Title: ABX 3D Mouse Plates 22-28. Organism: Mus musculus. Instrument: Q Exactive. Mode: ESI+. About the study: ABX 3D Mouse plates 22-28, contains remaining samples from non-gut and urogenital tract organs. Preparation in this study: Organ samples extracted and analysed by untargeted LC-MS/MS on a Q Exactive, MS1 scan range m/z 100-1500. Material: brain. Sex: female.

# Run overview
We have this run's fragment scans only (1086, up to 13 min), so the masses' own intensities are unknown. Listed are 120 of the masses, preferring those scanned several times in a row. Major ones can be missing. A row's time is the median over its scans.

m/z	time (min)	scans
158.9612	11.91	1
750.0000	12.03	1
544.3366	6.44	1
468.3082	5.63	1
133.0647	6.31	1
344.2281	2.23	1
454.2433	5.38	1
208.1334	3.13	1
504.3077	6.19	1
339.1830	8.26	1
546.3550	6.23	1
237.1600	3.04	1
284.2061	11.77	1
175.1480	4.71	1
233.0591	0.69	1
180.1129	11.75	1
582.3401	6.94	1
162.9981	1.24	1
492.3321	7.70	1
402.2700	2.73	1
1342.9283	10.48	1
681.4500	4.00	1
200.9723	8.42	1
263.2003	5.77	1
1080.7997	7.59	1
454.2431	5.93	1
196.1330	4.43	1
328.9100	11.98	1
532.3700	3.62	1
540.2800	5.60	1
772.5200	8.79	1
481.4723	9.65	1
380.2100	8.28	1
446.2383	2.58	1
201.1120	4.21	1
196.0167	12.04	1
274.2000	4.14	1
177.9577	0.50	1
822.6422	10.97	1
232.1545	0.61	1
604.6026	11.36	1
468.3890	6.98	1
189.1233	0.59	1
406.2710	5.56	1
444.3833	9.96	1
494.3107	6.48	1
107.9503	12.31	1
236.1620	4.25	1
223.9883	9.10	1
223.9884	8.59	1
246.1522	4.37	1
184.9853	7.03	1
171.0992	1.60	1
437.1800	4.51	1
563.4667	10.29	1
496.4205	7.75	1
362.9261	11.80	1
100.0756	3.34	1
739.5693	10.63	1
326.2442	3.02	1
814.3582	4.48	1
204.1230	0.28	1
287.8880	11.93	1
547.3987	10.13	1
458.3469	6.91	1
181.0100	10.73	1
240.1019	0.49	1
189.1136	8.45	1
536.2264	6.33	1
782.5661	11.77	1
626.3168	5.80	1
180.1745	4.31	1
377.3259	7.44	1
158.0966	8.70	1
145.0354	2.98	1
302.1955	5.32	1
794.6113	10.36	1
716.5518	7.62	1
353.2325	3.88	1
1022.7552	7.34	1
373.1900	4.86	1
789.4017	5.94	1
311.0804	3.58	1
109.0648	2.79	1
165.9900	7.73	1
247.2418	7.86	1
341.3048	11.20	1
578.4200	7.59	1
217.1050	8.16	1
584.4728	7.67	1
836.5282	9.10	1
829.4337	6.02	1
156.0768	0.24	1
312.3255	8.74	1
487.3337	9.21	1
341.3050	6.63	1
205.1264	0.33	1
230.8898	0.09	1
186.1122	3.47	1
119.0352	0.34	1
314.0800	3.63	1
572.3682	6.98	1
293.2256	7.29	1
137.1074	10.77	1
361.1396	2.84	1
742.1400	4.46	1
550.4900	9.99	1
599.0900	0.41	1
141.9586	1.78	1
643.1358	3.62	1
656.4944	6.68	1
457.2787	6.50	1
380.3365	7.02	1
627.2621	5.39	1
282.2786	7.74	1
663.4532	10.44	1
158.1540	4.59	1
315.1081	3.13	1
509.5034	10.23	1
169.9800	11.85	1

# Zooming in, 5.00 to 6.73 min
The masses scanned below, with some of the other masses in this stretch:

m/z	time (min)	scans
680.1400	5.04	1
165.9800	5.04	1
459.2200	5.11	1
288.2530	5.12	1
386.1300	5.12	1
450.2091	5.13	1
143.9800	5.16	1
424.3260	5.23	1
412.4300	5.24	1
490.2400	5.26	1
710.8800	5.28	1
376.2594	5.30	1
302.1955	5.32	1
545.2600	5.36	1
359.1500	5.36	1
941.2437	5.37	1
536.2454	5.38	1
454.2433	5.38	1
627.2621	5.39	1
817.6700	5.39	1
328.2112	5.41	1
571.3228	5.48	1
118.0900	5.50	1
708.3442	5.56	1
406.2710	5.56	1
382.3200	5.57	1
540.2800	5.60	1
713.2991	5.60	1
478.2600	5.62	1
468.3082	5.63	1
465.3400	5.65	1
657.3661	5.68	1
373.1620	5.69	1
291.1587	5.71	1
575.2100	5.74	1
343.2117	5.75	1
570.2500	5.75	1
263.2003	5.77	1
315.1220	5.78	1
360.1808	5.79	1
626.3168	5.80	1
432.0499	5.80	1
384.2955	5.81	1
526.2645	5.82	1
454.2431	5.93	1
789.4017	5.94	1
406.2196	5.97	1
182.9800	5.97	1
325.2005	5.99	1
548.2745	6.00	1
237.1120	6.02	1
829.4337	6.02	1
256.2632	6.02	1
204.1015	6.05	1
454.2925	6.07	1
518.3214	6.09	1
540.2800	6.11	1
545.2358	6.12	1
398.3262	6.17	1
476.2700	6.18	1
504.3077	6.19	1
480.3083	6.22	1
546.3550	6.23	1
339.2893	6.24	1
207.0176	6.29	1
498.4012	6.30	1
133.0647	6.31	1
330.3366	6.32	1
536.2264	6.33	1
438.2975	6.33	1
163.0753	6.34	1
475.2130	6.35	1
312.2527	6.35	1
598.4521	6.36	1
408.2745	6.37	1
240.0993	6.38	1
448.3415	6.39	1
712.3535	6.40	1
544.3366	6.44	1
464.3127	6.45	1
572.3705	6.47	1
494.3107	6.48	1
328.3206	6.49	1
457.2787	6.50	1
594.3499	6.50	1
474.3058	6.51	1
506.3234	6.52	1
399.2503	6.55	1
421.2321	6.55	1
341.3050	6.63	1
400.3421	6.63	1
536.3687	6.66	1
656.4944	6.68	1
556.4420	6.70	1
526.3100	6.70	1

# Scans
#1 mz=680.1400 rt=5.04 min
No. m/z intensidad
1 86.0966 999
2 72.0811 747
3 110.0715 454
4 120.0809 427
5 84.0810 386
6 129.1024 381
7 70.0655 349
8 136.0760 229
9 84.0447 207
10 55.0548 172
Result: Tentative formulas, best first: C28H30N3O15S+, score 0.09. Fragments with one fitting formula: 136.0760 C8H10NO+, 129.1024 C6H13N2O+, 120.0809 C8H10N+, 110.0715 C5H8N3+, 86.0966 C5H12N+, 84.0810 C5H10N+, 84.0447 C4H6NO+, 72.0811 C4H10N+, 70.0655 C4H8N+, 55.0548 C4H7+. Commonly read as 136.0760 (tyrosine immonium), 120.0809 (phenylalanine immonium), 110.0715 (histidine immonium), though other structures fit.

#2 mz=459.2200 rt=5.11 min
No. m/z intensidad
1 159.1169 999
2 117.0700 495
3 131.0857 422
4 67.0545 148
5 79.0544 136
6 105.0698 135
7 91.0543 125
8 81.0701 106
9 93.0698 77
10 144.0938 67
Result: Best ion formula, uncertain: C22H35O10+. Estimated probability 0.62.
Peak assignments:
  67.0545 C5H7+
  79.0544 C6H7+
  81.0701 C6H9+
  91.0543 C7H7+
  93.0698 C7H9+
  105.0698 C8H9+
  117.0700 C9H9+
  131.0857 C10H11+
  159.1169 C12H15+

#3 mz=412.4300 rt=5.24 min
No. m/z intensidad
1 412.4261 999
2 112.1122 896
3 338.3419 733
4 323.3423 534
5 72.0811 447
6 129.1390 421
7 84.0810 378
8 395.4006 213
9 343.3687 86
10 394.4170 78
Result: Fragments with one fitting formula: 129.1390 C7H17N2+, 112.1122 C7H14N+, 84.0810 C5H10N+, 72.0811 C4H10N+. Commonly read as 84.0810 (lysine or pipecolate immonium), though other structures fit.

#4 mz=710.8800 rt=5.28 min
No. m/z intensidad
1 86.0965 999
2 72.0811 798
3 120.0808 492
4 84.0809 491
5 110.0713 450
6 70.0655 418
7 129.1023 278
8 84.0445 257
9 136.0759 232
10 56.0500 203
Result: Fragments with one fitting formula: 136.0759 C8H10NO+, 129.1023 C6H13N2O+, 120.0808 C8H10N+, 110.0713 C5H8N3+, 86.0965 C5H12N+, 84.0809 C5H10N+, 84.0445 C4H6NO+, 72.0811 C4H10N+, 70.0655 C4H8N+, 56.0500 C3H6N+. Commonly read as 136.0759 (tyrosine immonium), 120.0808 (phenylalanine immonium), 110.0713 (histidine immonium), though other structures fit.

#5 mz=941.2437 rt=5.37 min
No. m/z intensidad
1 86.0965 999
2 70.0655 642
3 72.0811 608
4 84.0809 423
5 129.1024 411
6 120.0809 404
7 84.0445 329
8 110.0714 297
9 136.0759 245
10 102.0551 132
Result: Fragments with one fitting formula: 136.0759 C8H10NO+, 129.1024 C6H13N2O+, 120.0809 C8H10N+, 110.0714 C5H8N3+, 102.0551 C4H8NO2+, 86.0965 C5H12N+, 84.0809 C5H10N+, 84.0445 C4H6NO+, 72.0811 C4H10N+, 70.0655 C4H8N+. Commonly read as 136.0759 (tyrosine immonium), 120.0809 (phenylalanine immonium), 110.0714 (histidine immonium), though other structures fit.

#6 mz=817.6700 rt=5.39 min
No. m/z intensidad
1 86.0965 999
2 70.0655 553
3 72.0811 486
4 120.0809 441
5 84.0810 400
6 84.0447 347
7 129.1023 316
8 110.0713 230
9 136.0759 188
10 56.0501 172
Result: Fragments with one fitting formula: 136.0759 C8H10NO+, 129.1023 C6H13N2O+, 120.0809 C8H10N+, 110.0713 C5H8N3+, 86.0965 C5H12N+, 84.0810 C5H10N+, 84.0447 C4H6NO+, 72.0811 C4H10N+, 70.0655 C4H8N+, 56.0501 C3H6N+. Commonly read as 136.0759 (tyrosine immonium), 120.0809 (phenylalanine immonium), 110.0713 (histidine immonium), though other structures fit.

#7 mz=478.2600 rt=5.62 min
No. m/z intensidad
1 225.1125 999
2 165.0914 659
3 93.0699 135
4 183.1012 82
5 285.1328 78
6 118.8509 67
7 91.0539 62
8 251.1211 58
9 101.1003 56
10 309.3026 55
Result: Fragments with one fitting formula: 165.0914 C10H13O2+, 93.0699 C7H9+, 91.0539 C7H7+.

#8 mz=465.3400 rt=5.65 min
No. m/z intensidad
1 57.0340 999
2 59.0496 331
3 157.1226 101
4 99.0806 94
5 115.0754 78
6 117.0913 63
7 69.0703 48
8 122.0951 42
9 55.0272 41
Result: Composition C24H49O8+; not identified further. Estimated probability 0.99. Likely class: Organooxygen compounds.
Peak assignments:
  57.0340 C3H5O+
  59.0496 C3H7O+
  69.0703 C5H9+
  99.0806 C6H11O+
  115.0754 C6H11O2+
  117.0913 C6H13O2+
  157.1226 C9H17O2+

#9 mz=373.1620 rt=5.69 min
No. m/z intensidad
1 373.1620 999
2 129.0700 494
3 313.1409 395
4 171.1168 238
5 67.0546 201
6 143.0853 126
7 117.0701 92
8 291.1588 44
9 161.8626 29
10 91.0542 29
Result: C19H26NaO6+; most likely C19H26O6 as [M+Na]+. No structure assigned. Estimated probability 0.97.
Peak assignments:
  67.0546 C5H7+
  91.0542 C7H7+
  117.0701 C9H9+
  129.0700 C10H9+
  143.0853 C11H11+
  171.1168 C13H15+
  291.1588 C17H23O4+ (C2H3NaO2 lost)
  313.1409 C17H22NaO4+ (C2H4O2 lost)
  373.1620 C19H26NaO6+ precursor

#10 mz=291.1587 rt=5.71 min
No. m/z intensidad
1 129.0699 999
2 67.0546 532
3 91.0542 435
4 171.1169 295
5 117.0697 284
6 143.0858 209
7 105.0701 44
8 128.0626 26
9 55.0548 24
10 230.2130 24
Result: C17H23O4+; most likely C17H22O4 as [M+H]+. No structure assigned. Estimated probability 0.73.
Possible structures for C17H22O4 [M+H]+ (probability):
  [(Z)-5-acetyloxy-7-phenylhept-2-enyl] acetate, CC(=O)OCC=CCC(CCc1ccccc1)OC(C)=O: 0.10
  none of these: 0.90
Peak assignments:
  67.0546 C5H7+
  91.0542 C7H7+
  105.0701 C8H9+ (C9H14O4 lost)
  117.0697 C9H9+ (C8H14O4 lost)
  129.0699 C10H9+ (C7H14O4 lost)
  143.0858 C11H11+ (C6H12O4 lost)
  171.1169 C13H15+ (C4H8O4 lost)

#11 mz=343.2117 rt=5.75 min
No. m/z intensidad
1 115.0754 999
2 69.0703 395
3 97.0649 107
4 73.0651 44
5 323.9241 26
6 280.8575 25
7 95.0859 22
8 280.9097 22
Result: The ion is best explained as C18H31O6+.
Peak assignments:
  69.0703 C5H9+
  73.0651 C4H9O+
  97.0649 C6H9O+
  115.0754 C6H11O2+

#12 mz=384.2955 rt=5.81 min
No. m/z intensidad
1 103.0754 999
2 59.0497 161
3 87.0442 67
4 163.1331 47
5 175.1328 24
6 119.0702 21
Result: C18H42NO7+; most likely C18H38O7 as [M+NH4]+. No structure assigned. Estimated probability 0.94. Likely class: Organooxygen compounds.
Possible structures for C18H38O7 [M+NH4]+ (probability):
  CCCCOCCOCCOCOCOCCOCCOCCCC (in silico): 0.21
  none of these: 0.79
Peak assignments:
  59.0497 C3H7O+
  87.0442 C4H7O2+
  103.0754 C5H11O2+
  163.1331 C8H19O3+

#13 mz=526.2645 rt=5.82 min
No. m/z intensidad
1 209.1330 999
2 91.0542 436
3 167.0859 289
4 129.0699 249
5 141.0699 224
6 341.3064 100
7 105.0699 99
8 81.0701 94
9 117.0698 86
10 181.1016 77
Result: Tentative formulas, best first: C26H40NO10+, score 0.67. Assuming C26H40NO10+: fragment formulas: 209.1330 C16H17+, 181.1016 C14H13+, 167.0859 C13H11+, 141.0699 C11H9+, 129.0699 C10H9+, 117.0698 C9H9+, 105.0699 C8H9+, 91.0542 C7H7+, 81.0701 C6H9+.

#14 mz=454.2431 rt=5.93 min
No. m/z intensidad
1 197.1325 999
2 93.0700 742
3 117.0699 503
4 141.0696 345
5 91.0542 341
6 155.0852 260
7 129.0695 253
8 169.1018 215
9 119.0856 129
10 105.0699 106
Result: C23H36NO8+; most likely C23H32O8 as [M+NH4]+. No structure assigned. Estimated probability 0.95.
Peak assignments:
  91.0542 C7H7+
  93.0700 C7H9+
  105.0699 C8H9+
  117.0699 C9H9+
  119.0856 C9H11+
  129.0695 C10H9+
  141.0696 C11H9+
  155.0852 C12H11+
  169.1018 C13H13+
  197.1325 C15H17+

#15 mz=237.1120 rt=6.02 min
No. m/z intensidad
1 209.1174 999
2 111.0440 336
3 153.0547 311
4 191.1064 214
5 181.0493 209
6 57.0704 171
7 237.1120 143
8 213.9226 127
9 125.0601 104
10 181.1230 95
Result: Composition C13H17O4+; not identified further. Estimated probability 0.99.
Peak assignments:
  57.0704 C4H9+ (C9H8O4 lost)
  111.0440 C6H7O2+ (C7H10O2 lost)
  125.0601 C7H9O2+ (C6H8O2 lost)
  153.0547 C8H9O3+ (C5H8O lost)
  181.0493 C9H9O4+ (C4H8 lost)
  181.1230 C11H17O2+ (C2O2 lost)
  191.1064 C12H15O2+ (CH2O2 lost)
  209.1174 C12H17O3+ (CO lost)
  237.1120 C13H17O4+ precursor

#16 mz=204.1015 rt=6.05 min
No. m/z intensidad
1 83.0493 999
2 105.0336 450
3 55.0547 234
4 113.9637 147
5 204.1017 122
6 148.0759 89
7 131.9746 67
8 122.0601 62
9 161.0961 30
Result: Composition C12H14NO2+; not identified further. Estimated probability 1.00. Likely class: Benzene and substituted derivatives.
Peak assignments:
  55.0547 C4H7+ (C8H7NO2 lost)
  83.0493 C5H7O+ (C7H7NO lost)
  105.0336 C7H5O+ (C5H9NO lost)
  122.0601 C7H8NO+ (C5H6O lost)
  148.0759 C9H10NO+ (C3H4O lost)
  204.1017 C12H14NO2+ precursor

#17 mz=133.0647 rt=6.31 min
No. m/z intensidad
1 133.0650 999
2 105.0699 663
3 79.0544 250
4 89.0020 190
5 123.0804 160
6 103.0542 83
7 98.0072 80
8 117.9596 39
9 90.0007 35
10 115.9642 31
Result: Composition C9H9O+; not identified further. Estimated probability 1.00. Likely class: Benzene and substituted derivatives.
Peak assignments:
  79.0544 C6H7+ (C3H2O lost)
  103.0542 C8H7+ (CH2O lost)
  105.0699 C8H9+ (CO lost)
  133.0650 C9H9O+ precursor

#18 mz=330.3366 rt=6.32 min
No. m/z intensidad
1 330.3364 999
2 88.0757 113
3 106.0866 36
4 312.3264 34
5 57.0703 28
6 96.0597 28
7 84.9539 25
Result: Composition C20H44NO2+; not identified further. Estimated probability 1.00.
Peak assignments:
  57.0703 C4H9+
  312.3264 C20H42NO+ (H2O lost)
  330.3364 C20H44NO2+ precursor

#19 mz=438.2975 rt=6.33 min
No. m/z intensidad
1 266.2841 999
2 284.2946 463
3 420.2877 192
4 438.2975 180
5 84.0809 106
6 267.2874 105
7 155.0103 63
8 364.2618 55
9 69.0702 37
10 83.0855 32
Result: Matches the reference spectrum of LPE O-16:1: C21H44NO6P, ion [M+H]+. Compound class: ether lysophosphatidylethanolamine.
Peak assignments:
  83.0855 C6H11+
  84.0809 C5H10N+
  155.0103 C3H8O5P+
  266.2841 C18H36N+ (C3H9O6P lost)
  284.2946 C18H38NO+ (C3H7O5P lost)
  364.2618 C18H39NO4P+ (C3H6O2 lost)
  420.2877 C21H43NO5P+ (H2O lost)
  438.2975 C21H45NO6P+ precursor

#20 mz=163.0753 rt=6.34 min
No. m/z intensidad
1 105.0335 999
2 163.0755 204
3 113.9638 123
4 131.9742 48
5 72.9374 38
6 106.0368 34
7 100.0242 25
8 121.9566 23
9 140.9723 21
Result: Composition C10H11O2+; not identified further. Estimated probability 0.92.
Peak assignments:
  105.0335 C7H5O+ (C3H6O lost)
  163.0755 C10H11O2+ precursor

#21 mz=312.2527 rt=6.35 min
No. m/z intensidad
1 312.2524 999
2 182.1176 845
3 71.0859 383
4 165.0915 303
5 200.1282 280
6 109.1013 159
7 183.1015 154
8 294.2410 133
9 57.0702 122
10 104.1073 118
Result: Composition C18H34NO3+; not identified further. Estimated probability 0.98.
Peak assignments:
  57.0702 C4H9+
  71.0859 C5H11+
  104.1073 C5H14NO+
  109.1013 C8H13+
  165.0915 C10H13O2+
  182.1176 C10H16NO2+ (C8H18O lost)
  183.1015 C10H15O3+ (C8H19N lost)
  200.1282 C10H18NO3+ (C8H16 lost)
  312.2524 C18H34NO3+ precursor

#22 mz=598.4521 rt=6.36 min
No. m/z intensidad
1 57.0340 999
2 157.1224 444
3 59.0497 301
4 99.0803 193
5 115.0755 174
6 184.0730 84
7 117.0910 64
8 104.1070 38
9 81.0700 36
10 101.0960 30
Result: C30H64NO10+; most likely C30H60O10 as [M+NH4]+. No structure assigned. Estimated probability 0.95. Likely class: Organooxygen compounds.
Possible structures for C30H60O10 [M+NH4]+ (probability):
  C=CCOCC(C)OCC(C)OCC(C)OCC(C)OCC(C)OCC(C)OCC(C)OCC(C)OCC(C)O (in silico): 0.18
  C=CCOC(C)COC(C)COC(C)COC(C)COC(C)COC(C)COC(C)COC(C)COC(C)CO (in silico): 0.05
  none of these: 0.77
Peak assignments:
  57.0340 C3H5O+
  59.0497 C3H7O+
  99.0803 C6H11O+
  115.0755 C6H11O2+
  117.0910 C6H13O2+
  157.1224 C9H17O2+

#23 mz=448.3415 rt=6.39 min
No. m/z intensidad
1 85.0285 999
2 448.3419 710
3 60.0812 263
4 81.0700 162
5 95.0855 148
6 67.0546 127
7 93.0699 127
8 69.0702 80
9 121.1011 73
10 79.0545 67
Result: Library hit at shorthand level: CAR 20:4 | C27H45NO4 | [M+H]+.
Peak assignments:
  60.0812 C3H10N+
  67.0546 C5H7+
  69.0702 C5H9+
  79.0545 C6H7+
  81.0700 C6H9+
  85.0285 C4H5O2+
  93.0699 C7H9+
  95.0855 C7H11+
  121.1011 C9H13+
  448.3419 C27H46NO4+ precursor

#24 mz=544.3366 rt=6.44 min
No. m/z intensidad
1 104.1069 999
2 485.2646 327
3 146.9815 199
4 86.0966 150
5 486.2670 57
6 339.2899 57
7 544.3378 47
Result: [M+Na]+ of LPC 18:1, C26H52NO7P; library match, given at the level the spectrum supports.
Peak assignments:
  86.0966 C5H12N+
  104.1069 C5H14NO+
  146.9815 C2H5NaO4P+
  339.2899 C21H39O3+
  485.2646 C23H43NaO7P+ (C3H9N lost)
  544.3378 C26H52NNaO7P+ precursor

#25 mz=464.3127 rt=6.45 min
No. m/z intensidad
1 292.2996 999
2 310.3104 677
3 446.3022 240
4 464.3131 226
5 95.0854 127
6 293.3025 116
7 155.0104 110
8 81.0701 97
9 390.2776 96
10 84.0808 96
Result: C23H47NO6P+; most likely C23H46NO6P as [M+H]+. No structure assigned. Estimated probability 0.98.
Possible structures for C23H46NO6P [M+H]+ (probability):
  CCCCCC=CCC=CCCCCCCCCNCCOP(=O)(O)OCC(O)CO (in silico): 0.13
  none of these: 0.87
Peak assignments:
  81.0701 C6H9+
  84.0808 C5H10N+
  95.0854 C7H11+
  155.0104 C3H8O5P+
  292.2996 C20H38N+ (C3H9O6P lost)
  310.3104 C20H40NO+ (C3H7O5P lost)
  390.2776 C20H41NO4P+ (C3H6O2 lost)
  446.3022 C23H45NO5P+ (H2O lost)
  464.3131 C23H47NO6P+ precursor

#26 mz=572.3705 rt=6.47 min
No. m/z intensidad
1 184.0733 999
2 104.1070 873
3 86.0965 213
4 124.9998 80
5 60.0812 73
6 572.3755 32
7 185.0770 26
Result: lysophosphatidylcholine; LPC 22:4; C30H54NO7P; [M+H]+. Double-bond position and branching are not determined.
Peak assignments:
  60.0812 C3H10N+
  86.0965 C5H12N+
  104.1070 C5H14NO+
  124.9998 C2H6O4P+
  184.0733 C5H15NO4P+
  572.3755 C30H55NO7P+ precursor

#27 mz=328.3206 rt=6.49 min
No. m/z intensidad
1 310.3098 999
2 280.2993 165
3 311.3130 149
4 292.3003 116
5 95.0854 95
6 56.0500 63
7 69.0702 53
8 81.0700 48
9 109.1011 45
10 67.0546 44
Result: C20H42NO2+; most likely C20H41NO2 as [M+H]+. No structure assigned. Estimated probability 0.98.
Peak assignments:
  56.0500 C3H6N+
  67.0546 C5H7+
  69.0702 C5H9+
  81.0700 C6H9+
  95.0854 C7H11+
  109.1011 C8H13+
  280.2993 C19H38N+ (CH4O2 lost)
  292.3003 C20H38N+ (2 H2O lost)
  310.3098 C20H40NO+ (H2O lost)

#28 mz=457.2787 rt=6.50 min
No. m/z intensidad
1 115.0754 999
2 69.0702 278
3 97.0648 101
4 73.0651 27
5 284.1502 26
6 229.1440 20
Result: Composition C24H41O8+; not identified further. Another ion of the same compound would help confirm this. Estimated probability 0.92.
Peak assignments:
  69.0702 C5H9+
  97.0648 C6H9O+
  115.0754 C6H11O2+

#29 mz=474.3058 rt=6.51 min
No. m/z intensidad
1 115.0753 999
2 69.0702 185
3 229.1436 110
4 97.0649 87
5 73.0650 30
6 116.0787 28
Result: Tentatively 1,8,15,22-tetraoxacyclooctacosane-2,9,16,23-tetrone, O=C1CCCCCOC(=O)CCCCCOC(=O)CCCCCOC(=O)CCCCCO1 (C24H40O8, [M+NH4]+). Estimated probability 0.55.
Possible structures for C24H40O8 [M+NH4]+ (probability):
  1,8,15,22-tetraoxacyclooctacosane-2,9,16,23-tetrone, O=C1CCCCCOC(=O)CCCCCOC(=O)CCCCCOC(=O)CCCCCO1: 0.55
  CC1CCCC(=O)OC(C)CCCC(=O)OC(C)CCCC(=O)OC(C)CCCC(=O)O1 (in silico): 0.04
  none of these: 0.41
Peak assignments:
  69.0702 C5H9+
  97.0649 C6H9O+
  115.0753 C6H11O2+
  229.1436 C12H21O4+

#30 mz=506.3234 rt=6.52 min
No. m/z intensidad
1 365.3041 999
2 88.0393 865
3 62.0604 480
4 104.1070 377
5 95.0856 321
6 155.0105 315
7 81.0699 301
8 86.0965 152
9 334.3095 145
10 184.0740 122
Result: Composition C25H49NO7P+; not identified further. Estimated probability 1.00. Likely class: Glycerophospholipids.
Peak assignments:
  62.0604 C2H8NO+
  81.0699 C6H9+
  86.0965 C5H12N+
  88.0393 C3H6NO2+
  95.0856 C7H11+
  104.1070 C5H14NO+
  155.0105 C3H8O5P+
  184.0740 C5H15NO4P+
  334.3095 C22H40NO+ (C3H9O6P lost)
  365.3041 C23H41O3+ (C2H8NO4P lost)

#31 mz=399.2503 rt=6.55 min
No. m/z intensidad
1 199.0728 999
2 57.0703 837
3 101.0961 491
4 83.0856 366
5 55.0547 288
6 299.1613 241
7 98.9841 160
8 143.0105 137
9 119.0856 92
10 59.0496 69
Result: C18H39O7P, seen as [M+H]+; assigned to Tri(butoxyethyl)phosphate, CCCCOCCOP(=O)(OCCOCCCC)OCCOCCCC. Estimated probability 0.97. Likely class: Organic phosphoric acids and derivatives.
Possible structures for C18H39O7P [M+H]+ (probability):
  Tri(butoxyethyl)phosphate, CCCCOCCOP(=O)(OCCOCCCC)OCCOCCCC: 0.97
  none of these: 0.03
Peak assignments:
  55.0547 C4H7+
  57.0703 C4H9+ (*CCCC)
  59.0496 C3H7O+
  83.0856 C6H11+
  98.9841 H4O4P+
  101.0961 C6H13O+ (*CCOCCCC)
  119.0856 C9H11+
  143.0105 C2H8O5P+
  199.0728 C6H16O5P+
  299.1613 C12H28O6P+ (*OP(=O)(OCCOCCCC)OCCOCCCC)

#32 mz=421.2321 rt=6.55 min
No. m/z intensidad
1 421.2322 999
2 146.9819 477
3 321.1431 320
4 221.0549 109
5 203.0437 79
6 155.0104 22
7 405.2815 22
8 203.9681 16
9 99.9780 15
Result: Appears at about the same time as scan 31, and the two masses fit one molecule, C18H39O7P, as [M+H]+ there and [M+Na]+ here. The ion is then C18H39NaO7P+.
Possible structures for C18H39O7P [M+Na]+ (probability):
  Tri(butoxyethyl)phosphate, CCCCOCCOP(=O)(OCCOCCCC)OCCOCCCC: 0.17
  none of these: 0.83
Peak assignments:
  146.9819 C2H5NaO4P+
  203.0437 C6H13NaO4P+
  221.0549 C6H15NaO5P+
  321.1431 C12H27NaO6P+ (C6H12O lost)
  421.2322 C18H39NaO7P+ precursor

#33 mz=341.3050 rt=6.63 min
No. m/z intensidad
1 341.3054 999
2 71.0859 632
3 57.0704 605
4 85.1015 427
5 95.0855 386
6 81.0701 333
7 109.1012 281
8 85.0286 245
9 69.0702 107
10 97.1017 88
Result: Composition C21H41O3+; not identified further. Estimated probability 1.00. Likely class: Glycerolipids.
Peak assignments:
  57.0704 C4H9+
  69.0702 C5H9+
  71.0859 C5H11+
  81.0701 C6H9+
  85.0286 C4H5O2+
  85.1015 C6H13+
  95.0855 C7H11+
  97.1017 C7H13+
  109.1012 C8H13+
  341.3054 C21H41O3+ precursor

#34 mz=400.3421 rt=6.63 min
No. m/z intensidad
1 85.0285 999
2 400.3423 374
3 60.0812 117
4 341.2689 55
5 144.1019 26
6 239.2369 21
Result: Composition C23H46NO4+; not identified further. Estimated probability 1.00. Likely class: Fatty Acyls.
Peak assignments:
  60.0812 C3H10N+
  85.0285 C4H5O2+
  341.2689 C20H37O4+ (C3H9N lost)
  400.3423 C23H46NO4+ precursor

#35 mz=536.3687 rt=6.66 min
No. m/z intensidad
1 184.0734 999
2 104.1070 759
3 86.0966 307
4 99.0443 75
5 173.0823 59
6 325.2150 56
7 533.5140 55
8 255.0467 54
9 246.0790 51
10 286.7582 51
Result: Level 3: LPC 19:1 | C27H54NO7P | [M+H]+. The chain is known only by its carbons and double bonds.
Peak assignments:
  86.0966 C5H12N+
  99.0443 C5H7O2+
  104.1070 C5H14NO+
  184.0734 C5H15NO4P+
  325.2150 C15H34O5P+

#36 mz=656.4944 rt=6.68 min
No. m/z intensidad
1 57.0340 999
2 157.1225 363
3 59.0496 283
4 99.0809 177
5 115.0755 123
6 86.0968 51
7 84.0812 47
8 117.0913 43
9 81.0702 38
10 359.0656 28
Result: C33H70NO11+; most likely C33H66O11 as [M+NH4]+. No structure assigned. Estimated probability 0.96. Likely class: Organooxygen compounds.
Possible structures for C33H66O11 [M+NH4]+ (probability):
  C=CCOCC(C)OCC(C)OCC(C)OCC(C)OCC(C)OCC(C)OCC(C)OCC(C)OCC(C)OCC(C)O (in silico): 0.10
  C=CCOC(C)COC(C)COC(C)COC(C)COC(C)COC(C)COC(C)COC(C)COC(C)COC(C)CO (in silico): 0.08
  CCC(C)(C)C(=O)OCC(C)OCC(C)OCC(C)OCC(C)OCC(C)OCC(C)OCC(C)OCC(C)OCC(C)O: 0.03
  C=CCOCCCOCCCOCCCOCCCOCCCOCCCOCCCOCCCOCCCOCC(C)O: 0.03
  none of these: 0.76
Peak assignments:
  57.0340 C3H5O+
  59.0496 C3H7O+
  99.0809 C6H11O+
  115.0755 C6H11O2+
  117.0913 C6H13O2+
  157.1225 C9H17O2+

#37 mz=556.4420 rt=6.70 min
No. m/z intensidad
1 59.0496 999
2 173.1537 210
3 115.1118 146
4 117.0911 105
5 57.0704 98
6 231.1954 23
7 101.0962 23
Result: C28H62NO9+; most likely C28H58O9 as [M+NH4]+. No structure assigned. Estimated probability 0.97. Likely class: Organooxygen compounds.
Possible structures for C28H58O9 [M+NH4]+ (probability):
  CCCCOCC(C)OCC(C)OCC(C)OCC(C)OCC(C)OCC(C)OCC(C)OCC(C)O: 0.49
  CCCCOC(C)COC(C)COC(C)COC(C)COC(C)COC(C)COC(C)COC(C)CO: 0.08
  none of these: 0.43
Peak assignments:
  57.0704 C4H9+
  59.0496 C3H7O+
  115.1118 C7H15O+
  117.0911 C6H13O2+
  173.1537 C10H21O2+

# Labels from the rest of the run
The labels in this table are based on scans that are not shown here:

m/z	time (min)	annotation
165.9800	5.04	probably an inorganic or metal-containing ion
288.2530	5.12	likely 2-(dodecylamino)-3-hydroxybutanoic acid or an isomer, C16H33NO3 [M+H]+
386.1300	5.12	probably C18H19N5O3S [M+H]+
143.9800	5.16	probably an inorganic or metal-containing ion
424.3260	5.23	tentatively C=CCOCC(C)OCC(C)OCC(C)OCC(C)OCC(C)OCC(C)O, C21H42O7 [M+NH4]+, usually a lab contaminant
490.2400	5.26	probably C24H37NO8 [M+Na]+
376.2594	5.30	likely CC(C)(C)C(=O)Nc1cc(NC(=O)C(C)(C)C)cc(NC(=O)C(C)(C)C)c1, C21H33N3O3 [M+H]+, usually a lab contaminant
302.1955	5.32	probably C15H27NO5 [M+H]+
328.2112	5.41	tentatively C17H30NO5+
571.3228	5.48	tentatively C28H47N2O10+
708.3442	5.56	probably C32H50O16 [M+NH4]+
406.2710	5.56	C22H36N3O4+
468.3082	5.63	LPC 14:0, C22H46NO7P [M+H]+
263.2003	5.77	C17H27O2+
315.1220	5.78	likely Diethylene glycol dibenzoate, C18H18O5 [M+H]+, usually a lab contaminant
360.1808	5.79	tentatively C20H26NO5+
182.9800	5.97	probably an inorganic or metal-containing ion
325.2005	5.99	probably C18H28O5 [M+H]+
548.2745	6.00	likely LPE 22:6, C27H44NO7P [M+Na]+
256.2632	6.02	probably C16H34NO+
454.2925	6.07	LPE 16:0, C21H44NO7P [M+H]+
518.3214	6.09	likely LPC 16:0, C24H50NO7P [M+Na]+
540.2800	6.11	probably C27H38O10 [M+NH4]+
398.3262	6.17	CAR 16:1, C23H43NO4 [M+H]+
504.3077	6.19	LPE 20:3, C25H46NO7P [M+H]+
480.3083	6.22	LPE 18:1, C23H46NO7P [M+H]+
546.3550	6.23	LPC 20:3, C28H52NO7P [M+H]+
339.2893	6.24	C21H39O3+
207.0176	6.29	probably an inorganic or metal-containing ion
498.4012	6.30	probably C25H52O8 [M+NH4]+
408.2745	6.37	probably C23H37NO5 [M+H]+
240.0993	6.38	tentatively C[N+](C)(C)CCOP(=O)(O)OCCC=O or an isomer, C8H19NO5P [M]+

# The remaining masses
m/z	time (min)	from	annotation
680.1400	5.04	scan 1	unassigned
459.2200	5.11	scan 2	tentatively C22H35O10+
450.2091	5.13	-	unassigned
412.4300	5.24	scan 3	unassigned
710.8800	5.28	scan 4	unassigned
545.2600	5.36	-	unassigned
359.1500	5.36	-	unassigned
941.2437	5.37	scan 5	unassigned
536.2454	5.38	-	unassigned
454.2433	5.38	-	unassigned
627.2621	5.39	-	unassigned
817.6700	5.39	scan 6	unassigned
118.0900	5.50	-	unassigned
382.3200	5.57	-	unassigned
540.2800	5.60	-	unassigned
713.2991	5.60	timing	probably [M+Na]+ of the molecule that gives 708.3442 (C32H50O16)
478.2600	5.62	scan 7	unassigned
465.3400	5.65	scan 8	C24H49O8+
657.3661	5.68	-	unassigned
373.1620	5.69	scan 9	probably C19H26O6 [M+Na]+
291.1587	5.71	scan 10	probably C17H22O4 [M+H]+
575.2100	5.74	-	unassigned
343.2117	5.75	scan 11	C18H31O6+
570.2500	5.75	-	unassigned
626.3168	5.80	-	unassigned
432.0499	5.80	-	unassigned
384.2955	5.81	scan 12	probably C18H38O7 [M+NH4]+
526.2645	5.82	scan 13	unassigned
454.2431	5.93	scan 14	probably C23H32O8 [M+NH4]+
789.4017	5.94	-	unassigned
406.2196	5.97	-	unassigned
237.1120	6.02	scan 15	C13H17O4+
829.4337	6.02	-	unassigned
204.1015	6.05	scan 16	C12H14NO2+
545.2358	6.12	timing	probably [M+Na]+ of the molecule that gives 540.2800 (C27H38O10)
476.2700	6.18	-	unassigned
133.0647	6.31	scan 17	C9H9O+
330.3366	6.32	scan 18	C20H44NO2+
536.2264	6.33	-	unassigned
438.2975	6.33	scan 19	putatively LPE O-16:1, C21H44NO6P [M+H]+
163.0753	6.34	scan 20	C10H11O2+
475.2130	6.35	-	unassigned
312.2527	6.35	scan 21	C18H34NO3+
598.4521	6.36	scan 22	probably C30H60O10 [M+NH4]+
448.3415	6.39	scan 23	putatively CAR 20:4, C27H45NO4 [M+H]+
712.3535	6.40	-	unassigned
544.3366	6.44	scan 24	putatively LPC 18:1, C26H52NO7P [M+Na]+
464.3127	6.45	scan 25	probably C23H46NO6P [M+H]+
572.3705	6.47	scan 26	LPC 22:4, C30H54NO7P [M+H]+
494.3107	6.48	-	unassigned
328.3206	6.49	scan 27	probably C20H41NO2 [M+H]+
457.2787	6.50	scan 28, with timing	probably [M+H]+ of the molecule that gives 474.3058 (C24H40O8), usually a lab contaminant
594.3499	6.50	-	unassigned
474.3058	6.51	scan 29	tentatively 1,8,15,22-tetraoxacyclooctacosane-2,9,16,23-tetrone, C24H40O8 [M+NH4]+, usually a lab contaminant
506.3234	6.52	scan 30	C25H49NO7P+
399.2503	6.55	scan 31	Tri(butoxyethyl)phosphate, C18H39O7P [M+H]+, usually a lab contaminant
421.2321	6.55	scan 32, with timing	probably [M+Na]+ of the molecule that gives 399.2503 (Tri(butoxyethyl)phosphate), usually a lab contaminant
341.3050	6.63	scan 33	C21H41O3+
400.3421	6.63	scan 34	C23H46NO4+
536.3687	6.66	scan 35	LPC 19:1, C27H54NO7P [M+H]+
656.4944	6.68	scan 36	probably C33H66O11 [M+NH4]+
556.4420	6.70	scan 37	probably C28H58O9 [M+NH4]+, in a PEG-type series, so probably a contaminant
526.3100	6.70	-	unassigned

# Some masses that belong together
- At 5.56 min, 2 masses probably come from one molecule, C32H50O16: 708.3442 [M+NH4]+ and 713.2991 [M+Na]+.
- At 6.11 min, 2 masses probably come from one molecule, C27H38O10: 540.2800 [M+NH4]+ and 545.2358 [M+Na]+.
- At 6.51 min, 2 masses probably come from one molecule, tentatively 1,8,15,22-tetraoxacyclooctacosane-2,9,16,23-tetrone (C24H40O8), usually a lab contaminant: 474.3058 [M+NH4]+ and 457.2787 [M+H]+.
- At 6.55 min, 2 masses probably come from one molecule, Tri(butoxyethyl)phosphate (C18H39O7P), usually a lab contaminant: 399.2503 [M+H]+ and 421.2321 [M+Na]+.